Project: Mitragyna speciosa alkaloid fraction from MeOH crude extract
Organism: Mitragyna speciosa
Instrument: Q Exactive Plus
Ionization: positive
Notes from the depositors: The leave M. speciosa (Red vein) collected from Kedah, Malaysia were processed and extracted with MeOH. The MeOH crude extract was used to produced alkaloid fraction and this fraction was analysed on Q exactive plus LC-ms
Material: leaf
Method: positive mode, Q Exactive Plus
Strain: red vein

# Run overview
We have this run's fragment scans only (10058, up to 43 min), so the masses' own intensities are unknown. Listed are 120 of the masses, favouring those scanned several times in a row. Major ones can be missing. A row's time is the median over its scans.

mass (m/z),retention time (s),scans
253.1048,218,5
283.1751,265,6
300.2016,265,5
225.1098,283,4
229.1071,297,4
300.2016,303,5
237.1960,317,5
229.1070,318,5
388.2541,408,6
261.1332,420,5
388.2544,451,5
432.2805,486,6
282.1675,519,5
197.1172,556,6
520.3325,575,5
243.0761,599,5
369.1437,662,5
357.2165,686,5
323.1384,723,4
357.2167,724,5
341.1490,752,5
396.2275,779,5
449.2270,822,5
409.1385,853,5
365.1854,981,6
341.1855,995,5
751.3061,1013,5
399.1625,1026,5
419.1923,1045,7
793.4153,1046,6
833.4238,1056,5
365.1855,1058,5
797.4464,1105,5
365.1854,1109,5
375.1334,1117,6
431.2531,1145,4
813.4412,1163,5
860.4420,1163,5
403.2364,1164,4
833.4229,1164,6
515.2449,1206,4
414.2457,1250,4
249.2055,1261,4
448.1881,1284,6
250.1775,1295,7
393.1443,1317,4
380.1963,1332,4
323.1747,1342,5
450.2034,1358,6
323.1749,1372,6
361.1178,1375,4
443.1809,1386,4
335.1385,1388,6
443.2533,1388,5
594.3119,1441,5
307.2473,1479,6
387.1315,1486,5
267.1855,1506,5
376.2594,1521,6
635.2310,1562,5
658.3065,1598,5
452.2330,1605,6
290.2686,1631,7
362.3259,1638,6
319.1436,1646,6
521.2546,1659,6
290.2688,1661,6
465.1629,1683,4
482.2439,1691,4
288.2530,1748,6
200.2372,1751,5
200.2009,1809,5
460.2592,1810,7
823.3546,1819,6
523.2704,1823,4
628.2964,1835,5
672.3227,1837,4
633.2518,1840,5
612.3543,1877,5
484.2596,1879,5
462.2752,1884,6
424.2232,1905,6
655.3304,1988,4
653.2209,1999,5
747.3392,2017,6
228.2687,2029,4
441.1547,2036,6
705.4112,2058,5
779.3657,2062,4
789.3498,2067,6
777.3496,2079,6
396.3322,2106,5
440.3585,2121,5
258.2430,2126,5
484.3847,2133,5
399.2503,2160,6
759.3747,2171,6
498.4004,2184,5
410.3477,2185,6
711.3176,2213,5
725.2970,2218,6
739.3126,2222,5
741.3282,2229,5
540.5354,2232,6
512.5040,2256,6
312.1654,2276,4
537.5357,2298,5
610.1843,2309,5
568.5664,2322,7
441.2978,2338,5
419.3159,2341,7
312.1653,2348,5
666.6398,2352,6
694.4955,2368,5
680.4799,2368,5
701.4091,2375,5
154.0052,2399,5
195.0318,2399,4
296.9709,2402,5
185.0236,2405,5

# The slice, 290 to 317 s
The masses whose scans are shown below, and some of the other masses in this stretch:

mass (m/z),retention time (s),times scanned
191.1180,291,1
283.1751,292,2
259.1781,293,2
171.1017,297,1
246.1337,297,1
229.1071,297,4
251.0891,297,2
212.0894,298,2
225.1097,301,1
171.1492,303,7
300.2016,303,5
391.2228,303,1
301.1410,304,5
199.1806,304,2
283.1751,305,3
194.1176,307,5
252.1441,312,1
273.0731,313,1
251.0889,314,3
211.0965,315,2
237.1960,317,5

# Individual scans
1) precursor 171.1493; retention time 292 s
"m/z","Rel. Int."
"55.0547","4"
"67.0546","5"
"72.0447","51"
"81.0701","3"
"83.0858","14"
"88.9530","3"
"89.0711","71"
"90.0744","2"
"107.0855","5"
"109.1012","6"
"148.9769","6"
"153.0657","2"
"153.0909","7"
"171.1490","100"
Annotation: Tentatively 3-Cyclohexyl-1,1-dimethylurea, CN(C)C(=O)NC1CCCCC1 or a related isomer (C9H18N2O, [M+H]+).
Assigned peaks:
- 171.1490: precursor
- 109.1012: C8H13+ (CH6N2O lost)
- 107.0855: C8H11+
- 89.0711: C3H9N2O+ (C6H10 lost)
- 83.0858: C6H11+ (C3H8N2O lost)
- 81.0701: C6H9+ (C3H10N2O lost)
- 72.0447: C3H6NO+ (C6H13N lost)
- 67.0546: C5H7+ (C4H12N2O lost)
- 55.0547: C4H7+ (C5H12N2O lost)
Chance of each structure for C9H18N2O [M+H]+:
- 3-Cyclohexyl-1,1-dimethylurea, CN(C)C(=O)NC1CCCCC1: 0.40
- none of these: 0.60

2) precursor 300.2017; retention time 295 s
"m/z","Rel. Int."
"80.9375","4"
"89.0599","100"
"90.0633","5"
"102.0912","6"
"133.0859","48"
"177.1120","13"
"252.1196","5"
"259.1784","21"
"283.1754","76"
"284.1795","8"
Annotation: Likely Hexaethylene glycol, OCCOCCOCCOCCOCCOCCO (C12H26O7, [M+NH4]+). Likely class: Organooxygen compounds.
Assigned peaks:
- 283.1754: C12H27O7+ (NH3 lost)
- 133.0859: C6H13O3+ (*CCOCCOCCO)
- 89.0599: C4H9O2+ (*CCOCCO)
Chance of each structure for C12H26O7 [M+NH4]+:
- Hexaethylene glycol, OCCOCCOCCOCCOCCOCCO: 0.71
- none of these: 0.29

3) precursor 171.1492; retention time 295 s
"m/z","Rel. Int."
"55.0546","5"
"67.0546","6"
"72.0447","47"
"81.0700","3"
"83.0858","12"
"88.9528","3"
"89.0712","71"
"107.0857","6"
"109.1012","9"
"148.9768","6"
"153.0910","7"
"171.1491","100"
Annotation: Tentatively 3-Cyclohexyl-1,1-dimethylurea, CN(C)C(=O)NC1CCCCC1 or a related isomer (C9H18N2O, [M+H]+).
Assigned peaks:
- 171.1491: precursor
- 109.1012: C8H13+ (CH6N2O lost)
- 107.0857: C8H11+
- 89.0712: C3H9N2O+ (C6H10 lost)
- 83.0858: C6H11+ (C3H8N2O lost)
- 81.0700: C6H9+ (C3H10N2O lost)
- 72.0447: C3H6NO+ (C6H13N lost)
- 67.0546: C5H7+ (C4H12N2O lost)
- 55.0546: C4H7+ (C5H12N2O lost)
Chance of each structure for C9H18N2O [M+H]+:
- 3-Cyclohexyl-1,1-dimethylurea, CN(C)C(=O)NC1CCCCC1: 0.39
- none of these: 0.61

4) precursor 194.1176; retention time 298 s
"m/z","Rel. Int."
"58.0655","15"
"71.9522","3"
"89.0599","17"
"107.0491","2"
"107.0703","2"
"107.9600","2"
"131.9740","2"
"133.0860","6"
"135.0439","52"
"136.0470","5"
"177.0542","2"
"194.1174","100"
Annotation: Likely formula C11H15NO2 ([M+H]+, ion C11H16NO2+). A better scan would help confirm this.
Assigned peaks:
- 194.1174: precursor
- 135.0439: C8H7O2+ (C3H9N lost)
- 107.0491: C7H7O+ (C4H9NO lost)
- 58.0655: C3H8N+ (C8H8O2 lost)

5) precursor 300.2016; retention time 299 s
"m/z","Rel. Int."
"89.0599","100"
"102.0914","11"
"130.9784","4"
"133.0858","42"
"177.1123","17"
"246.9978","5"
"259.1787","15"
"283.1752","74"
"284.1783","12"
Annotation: Likely Hexaethylene glycol, OCCOCCOCCOCCOCCOCCO (C12H26O7, [M+NH4]+).
Assigned peaks:
- 283.1752: C12H27O7+ (NH3 lost)
- 133.0858: C6H13O3+ (*CCOCCOCCO)
- 89.0599: C4H9O2+ (*CCOCCO)
Chance of each structure for C12H26O7 [M+NH4]+:
- Hexaethylene glycol, OCCOCCOCCOCCOCCOCCO: 0.71
- none of these: 0.29

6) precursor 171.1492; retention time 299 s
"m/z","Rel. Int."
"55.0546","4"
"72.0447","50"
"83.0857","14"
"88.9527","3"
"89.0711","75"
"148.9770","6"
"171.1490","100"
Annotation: Likely formula C9H18N2O ([M+H]+, ion C9H19N2O+).
Assigned peaks:
- 171.1490: precursor
- 89.0711: C3H9N2O+ (C6H10 lost)
- 83.0857: C6H11+ (C3H8N2O lost)
- 72.0447: C3H6NO+ (C6H13N lost)
- 55.0546: C4H7+ (C5H12N2O lost)
Chance of each structure for C9H18N2O [M+H]+:
- 3-Cyclohexyl-1,1-dimethylurea, CN(C)C(=O)NC1CCCCC1: 0.14
- none of these: 0.86

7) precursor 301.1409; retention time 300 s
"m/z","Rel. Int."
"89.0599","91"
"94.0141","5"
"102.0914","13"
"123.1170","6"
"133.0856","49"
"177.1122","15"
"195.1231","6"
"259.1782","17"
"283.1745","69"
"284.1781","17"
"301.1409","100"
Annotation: By mass alone: 123.1170 C9H15+, 89.0599 C4H9O2+. Often a marker: 89.0599 (polyethylene glycol unit); isomers are possible. No formula scored well. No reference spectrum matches.

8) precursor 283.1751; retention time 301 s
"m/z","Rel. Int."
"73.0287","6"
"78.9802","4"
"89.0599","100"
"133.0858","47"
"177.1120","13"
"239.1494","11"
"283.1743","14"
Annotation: Comes out with scan 2, and together they fit one molecule, C12H26O7, as [M+NH4]+ there and [M+H]+ here. The ion is then C12H27O7+.
Assigned peaks:
- 283.1743: precursor
- 239.1494: C10H23O6+ (C2H4O lost)
- 177.1120: C8H17O4+ (C4H10O3 lost)
- 133.0858: C6H13O3+ (C6H14O4 lost)
- 89.0599: C4H9O2+ (C8H18O5 lost)
- 73.0287: C3H5O2+

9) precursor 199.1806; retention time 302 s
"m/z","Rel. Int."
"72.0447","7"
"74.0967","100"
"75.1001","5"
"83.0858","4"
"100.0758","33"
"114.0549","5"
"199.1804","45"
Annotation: Likely formula C11H22N2O ([M+H]+, ion C11H23N2O+). Likely class: Organic carbonic acids and derivatives.
Assigned peaks:
- 199.1804: precursor
- 100.0758: C5H10NO+ (C6H13N lost)
- 83.0858: C6H11+ (C5H12N2O lost)
- 74.0967: C4H12N+ (C7H11NO lost)
- 72.0447: C3H6NO+ (C8H17N lost)
Chance of each structure for C11H22N2O [M+H]+:
- 3-cyclohexyl-1,1-diethylurea, CCN(CC)C(=O)NC1CCCCC1: 0.20
- none of these: 0.80

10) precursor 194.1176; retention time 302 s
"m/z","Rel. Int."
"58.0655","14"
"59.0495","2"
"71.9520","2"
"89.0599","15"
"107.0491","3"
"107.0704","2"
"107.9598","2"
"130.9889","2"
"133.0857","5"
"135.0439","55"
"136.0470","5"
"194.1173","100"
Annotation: Composition C11H16NO2+; not identified further.
Assigned peaks:
- 194.1173: precursor
- 135.0439: C8H7O2+ (C3H9N lost)
- 107.0491: C7H7O+ (C4H9NO lost)
- 58.0655: C3H8N+ (C8H8O2 lost)
Chance of each structure for C11H16NO2 [M]+:
- (4-carboxyphenyl)methyl-trimethylazanium, C[N+](C)(C)Cc1ccc(C(=O)O)cc1: 0.15
- none of these: 0.85

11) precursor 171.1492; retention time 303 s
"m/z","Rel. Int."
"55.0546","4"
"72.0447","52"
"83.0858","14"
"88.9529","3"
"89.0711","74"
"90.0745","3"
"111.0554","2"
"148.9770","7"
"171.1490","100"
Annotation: Likely formula C9H18N2O ([M+H]+, ion C9H19N2O+).
Assigned peaks:
- 171.1490: precursor
- 89.0711: C3H9N2O+ (C6H10 lost)
- 83.0858: C6H11+ (C3H8N2O lost)
- 72.0447: C3H6NO+ (C6H13N lost)
- 55.0546: C4H7+ (C5H12N2O lost)
Chance of each structure for C9H18N2O [M+H]+:
- 3-Cyclohexyl-1,1-dimethylurea, CN(C)C(=O)NC1CCCCC1: 0.14
- none of these: 0.86

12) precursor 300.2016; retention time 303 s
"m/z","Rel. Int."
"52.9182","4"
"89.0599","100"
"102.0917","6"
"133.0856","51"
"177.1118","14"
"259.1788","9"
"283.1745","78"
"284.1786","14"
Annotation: Likely Hexaethylene glycol, OCCOCCOCCOCCOCCOCCO (C12H26O7, [M+NH4]+).
Assigned peaks:
- 283.1745: C12H27O7+ (NH3 lost)
- 133.0856: C6H13O3+ (*CCOCCOCCO)
- 89.0599: C4H9O2+ (*CCOCCO)
Chance of each structure for C12H26O7 [M+NH4]+:
- Hexaethylene glycol, OCCOCCOCCOCCOCCOCCO: 0.71
- none of these: 0.29

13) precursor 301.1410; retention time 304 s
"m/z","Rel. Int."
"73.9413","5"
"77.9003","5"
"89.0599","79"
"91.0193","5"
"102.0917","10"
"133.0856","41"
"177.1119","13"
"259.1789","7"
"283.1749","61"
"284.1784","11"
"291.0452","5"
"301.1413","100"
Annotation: By mass alone: 102.0917 C5H12NO+, 89.0599 C4H9O2+. Often a marker: 89.0599 (polyethylene glycol unit); isomers are possible. No formula scored well. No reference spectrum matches.

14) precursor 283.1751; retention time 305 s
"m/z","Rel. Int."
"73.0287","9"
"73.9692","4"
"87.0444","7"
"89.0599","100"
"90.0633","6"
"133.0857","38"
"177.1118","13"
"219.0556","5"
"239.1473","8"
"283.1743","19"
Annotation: Appears at about the same time as scan 2, and the two masses fit one molecule, C12H26O7, as [M+NH4]+ there and [M+H]+ here. Neutral formula C12H26O7 ([M+H]+); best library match Hexaethylene glycol, SMILES OCCOCCOCCOCCOCCOCCO.
Assigned peaks:
- 283.1743: precursor
- 177.1118: C8H17O4+ (*CCOCCOCCOCCO)
- 133.0857: C6H13O3+ (*CCOCCOCCO)
- 89.0599: C4H9O2+ (*CCOCCO)
- 87.0444: C4H7O2+

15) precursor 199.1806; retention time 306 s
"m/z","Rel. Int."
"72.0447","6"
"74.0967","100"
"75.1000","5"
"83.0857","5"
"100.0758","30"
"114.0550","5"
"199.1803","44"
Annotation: Likely formula C11H22N2O ([M+H]+, ion C11H23N2O+).
Assigned peaks:
- 199.1803: precursor
- 100.0758: C5H10NO+ (C6H13N lost)
- 83.0857: C6H11+ (C5H12N2O lost)
- 74.0967: C4H12N+ (C7H11NO lost)
- 72.0447: C3H6NO+ (C8H17N lost)
Chance of each structure for C11H22N2O [M+H]+:
- 3-cyclohexyl-1,1-diethylurea, CCN(CC)C(=O)NC1CCCCC1: 0.20
- none of these: 0.80

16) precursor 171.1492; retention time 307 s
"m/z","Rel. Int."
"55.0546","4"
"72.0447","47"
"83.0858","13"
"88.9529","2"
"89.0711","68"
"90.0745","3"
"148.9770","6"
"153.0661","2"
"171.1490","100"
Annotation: Likely formula C9H18N2O ([M+H]+, ion C9H19N2O+).
Assigned peaks:
- 171.1490: precursor
- 89.0711: C3H9N2O+ (C6H10 lost)
- 83.0858: C6H11+ (C3H8N2O lost)
- 72.0447: C3H6NO+ (C6H13N lost)
- 55.0546: C4H7+ (C5H12N2O lost)
Chance of each structure for C9H18N2O [M+H]+:
- 3-Cyclohexyl-1,1-dimethylurea, CN(C)C(=O)NC1CCCCC1: 0.14
- none of these: 0.86

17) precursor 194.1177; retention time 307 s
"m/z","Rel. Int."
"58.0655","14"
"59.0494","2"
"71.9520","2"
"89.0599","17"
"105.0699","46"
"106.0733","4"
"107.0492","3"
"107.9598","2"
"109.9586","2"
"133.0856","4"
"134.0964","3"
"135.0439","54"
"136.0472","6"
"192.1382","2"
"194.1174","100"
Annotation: Likely formula C11H15NO2 ([M+H]+, ion C11H16NO2+).
Assigned peaks:
- 194.1174: precursor
- 135.0439: C8H7O2+ (C3H9N lost)
- 134.0964: C9H12N+ (C2H4O2 lost)
- 107.0492: C7H7O+ (C4H9NO lost)
- 105.0699: C8H9+ (C3H7NO2 lost)
- 58.0655: C3H8N+ (C8H8O2 lost)

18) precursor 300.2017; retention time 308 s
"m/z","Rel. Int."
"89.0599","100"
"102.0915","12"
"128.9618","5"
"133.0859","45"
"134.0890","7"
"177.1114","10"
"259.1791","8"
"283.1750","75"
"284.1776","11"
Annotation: Likely Hexaethylene glycol, OCCOCCOCCOCCOCCOCCO (C12H26O7, [M+NH4]+). Likely class: Organooxygen compounds.
Assigned peaks:
- 283.1750: C12H27O7+ (NH3 lost)
- 133.0859: C6H13O3+ (*CCOCCOCCO)
- 89.0599: C4H9O2+ (*CCOCCO)
Chance of each structure for C12H26O7 [M+NH4]+:
- Hexaethylene glycol, OCCOCCOCCOCCOCCOCCO: 0.71
- none of these: 0.29

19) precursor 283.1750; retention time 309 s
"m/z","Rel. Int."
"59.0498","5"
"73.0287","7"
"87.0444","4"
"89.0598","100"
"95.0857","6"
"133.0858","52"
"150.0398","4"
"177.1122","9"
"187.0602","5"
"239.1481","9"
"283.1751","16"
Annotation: This mass peaks at the same time as that of scan 2, and together they fit one molecule, C12H26O7, as [M+NH4]+ there and [M+H]+ here. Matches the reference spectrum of Hexaethylene glycol. Formula C12H26O7, ion [M+H]+, structure OCCOCCOCCOCCOCCOCCO.
Assigned peaks:
- 283.1751: precursor
- 239.1481: C10H23O6+ (C2H4O lost)
- 177.1122: C8H17O4+ (*CCOCCOCCOCCO)
- 133.0858: C6H13O3+ (*CCOCCOCCO)
- 89.0598: C4H9O2+ (*CCOCCO)
- 87.0444: C4H7O2+

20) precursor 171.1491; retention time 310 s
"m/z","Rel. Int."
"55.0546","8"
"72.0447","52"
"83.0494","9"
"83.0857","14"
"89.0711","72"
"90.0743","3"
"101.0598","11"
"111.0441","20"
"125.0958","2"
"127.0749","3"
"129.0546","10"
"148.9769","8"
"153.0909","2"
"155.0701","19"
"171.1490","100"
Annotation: Tentatively 3-Cyclohexyl-1,1-dimethylurea, CN(C)C(=O)NC1CCCCC1 or a related isomer (C9H18N2O, [M+H]+).
Assigned peaks:
- 171.1490: precursor
- 89.0711: C3H9N2O+ (C6H10 lost)
- 83.0857: C6H11+ (C3H8N2O lost)
- 83.0494: C5H7O+ (C4H12N2 lost)
- 72.0447: C3H6NO+ (C6H13N lost)
- 55.0546: C4H7+ (C5H12N2O lost)
Chance of each structure for C9H18N2O [M+H]+:
- 3-Cyclohexyl-1,1-dimethylurea, CN(C)C(=O)NC1CCCCC1: 0.39
- none of these: 0.61

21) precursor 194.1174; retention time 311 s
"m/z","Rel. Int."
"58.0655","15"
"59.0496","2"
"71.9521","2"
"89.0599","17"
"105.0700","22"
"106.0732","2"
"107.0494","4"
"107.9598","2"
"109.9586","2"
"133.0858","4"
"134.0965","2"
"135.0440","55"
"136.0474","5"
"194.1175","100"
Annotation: Composition C11H16NO2+; not identified further.
Assigned peaks:
- 194.1175: precursor
- 135.0440: C8H7O2+ (C3H9N lost)
- 107.0494: C7H7O+ (C4H9NO lost)
- 105.0700: C8H9+ (C3H7NO2 lost)
- 58.0655: C3H8N+ (C8H8O2 lost)
Chance of each structure for C11H16NO2 [M]+:
- (4-carboxyphenyl)methyl-trimethylazanium, C[N+](C)(C)Cc1ccc(C(=O)O)cc1: 0.23
- none of these: 0.77

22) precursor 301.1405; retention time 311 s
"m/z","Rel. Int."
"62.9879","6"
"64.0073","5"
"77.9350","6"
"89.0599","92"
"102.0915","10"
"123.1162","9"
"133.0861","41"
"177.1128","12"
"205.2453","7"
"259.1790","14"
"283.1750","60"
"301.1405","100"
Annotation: By mass alone: 123.1162 C9H15+, 89.0599 C4H9O2+. Often a marker: 89.0599 (polyethylene glycol unit); isomers are possible. No formula scored well. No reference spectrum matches.

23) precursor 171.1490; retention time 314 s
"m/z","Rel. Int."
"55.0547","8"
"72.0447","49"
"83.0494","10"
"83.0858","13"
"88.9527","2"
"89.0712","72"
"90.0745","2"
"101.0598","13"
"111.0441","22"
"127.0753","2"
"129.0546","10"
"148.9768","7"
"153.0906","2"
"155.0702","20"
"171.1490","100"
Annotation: Likely formula C9H18N2O ([M+H]+, ion C9H19N2O+). A better scan would help confirm this.
Assigned peaks:
- 171.1490: precursor
- 89.0712: C3H9N2O+ (C6H10 lost)
- 83.0858: C6H11+ (C3H8N2O lost)
- 83.0494: C5H7O+ (C4H12N2 lost)
- 72.0447: C3H6NO+ (C6H13N lost)
- 55.0547: C4H7+ (C5H12N2O lost)
Chance of each structure for C9H18N2O [M+H]+:
- 3-Cyclohexyl-1,1-dimethylurea, CN(C)C(=O)NC1CCCCC1: 0.26
- none of these: 0.74

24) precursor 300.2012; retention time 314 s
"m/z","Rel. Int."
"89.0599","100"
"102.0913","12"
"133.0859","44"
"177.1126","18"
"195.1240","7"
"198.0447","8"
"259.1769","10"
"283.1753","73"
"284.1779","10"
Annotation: Likely Hexaethylene glycol, OCCOCCOCCOCCOCCOCCO (C12H26O7, [M+NH4]+).
Assigned peaks:
- 283.1753: C12H27O7+ (NH3 lost)
- 195.1240: C8H19O5+ (*OCCOCCOCCOCCO)
- 133.0859: C6H13O3+ (*CCOCCOCCO)
- 89.0599: C4H9O2+ (*CCOCCO)
Chance of each structure for C12H26O7 [M+NH4]+:
- Hexaethylene glycol, OCCOCCOCCOCCOCCOCCO: 0.71
- none of these: 0.29

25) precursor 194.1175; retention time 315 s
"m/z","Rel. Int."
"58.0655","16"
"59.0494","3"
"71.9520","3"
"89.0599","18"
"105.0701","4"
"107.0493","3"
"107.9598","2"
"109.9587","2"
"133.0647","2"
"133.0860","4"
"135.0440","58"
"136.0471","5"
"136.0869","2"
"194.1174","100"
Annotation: Composition C11H16NO2+; not identified further.
Assigned peaks:
- 194.1174: precursor
- 135.0440: C8H7O2+ (C3H9N lost)
- 107.0493: C7H7O+ (C4H9NO lost)
- 105.0701: C8H9+ (C3H7NO2 lost)
- 59.0494: C3H7O+ (C8H9NO lost)
- 58.0655: C3H8N+ (C8H8O2 lost)
Chance of each structure for C11H16NO2 [M]+:
- (4-carboxyphenyl)methyl-trimethylazanium, C[N+](C)(C)Cc1ccc(C(=O)O)cc1: 0.15
- none of these: 0.85

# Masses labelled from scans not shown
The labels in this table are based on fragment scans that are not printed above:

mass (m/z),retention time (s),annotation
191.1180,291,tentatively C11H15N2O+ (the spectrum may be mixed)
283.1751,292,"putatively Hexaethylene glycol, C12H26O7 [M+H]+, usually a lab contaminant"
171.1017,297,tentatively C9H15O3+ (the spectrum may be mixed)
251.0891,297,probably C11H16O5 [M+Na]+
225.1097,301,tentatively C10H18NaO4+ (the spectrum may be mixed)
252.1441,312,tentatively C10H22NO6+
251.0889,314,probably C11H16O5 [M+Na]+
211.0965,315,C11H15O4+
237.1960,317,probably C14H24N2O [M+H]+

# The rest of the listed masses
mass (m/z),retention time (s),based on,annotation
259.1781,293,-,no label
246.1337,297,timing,probably [M+NH4]+ of the molecule that gives 251.0891 (C11H16O5)
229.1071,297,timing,probably [M+H]+ of the molecule that gives 251.0891 (C11H16O5)
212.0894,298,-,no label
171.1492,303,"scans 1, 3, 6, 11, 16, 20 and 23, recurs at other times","tentatively 3-Cyclohexyl-1,1-dimethylurea or an isomer, C9H18N2O [M+H]+ (perhaps background, or a peak's tail)"
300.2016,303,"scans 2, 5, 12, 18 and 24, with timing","probably [M+NH4]+ of the molecule that gives 283.1751 (putatively Hexaethylene glycol), usually a lab contaminant"
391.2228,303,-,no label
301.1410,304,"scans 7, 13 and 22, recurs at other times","no label (perhaps background, or a peak's tail)"
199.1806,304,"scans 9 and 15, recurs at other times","probably C11H22N2O [M+H]+ (perhaps background, or a peak's tail)"
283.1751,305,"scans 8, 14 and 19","putatively Hexaethylene glycol, C12H26O7 [M+H]+, usually a lab contaminant"
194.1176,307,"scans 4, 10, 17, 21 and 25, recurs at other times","probably C11H15NO2 [M+H]+ (perhaps background, or a peak's tail)"
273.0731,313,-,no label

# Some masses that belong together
- At 297 s, 3 masses probably come from one molecule, C11H16O5: 251.0891 [M+Na]+, 229.1071 [M+H]+ and 246.1337 [M+NH4]+.
- At 305 s, 2 masses probably come from one molecule, putatively Hexaethylene glycol (C12H26O7), usually a lab contaminant: 283.1751 [M+H]+ and 300.2016 [M+NH4]+.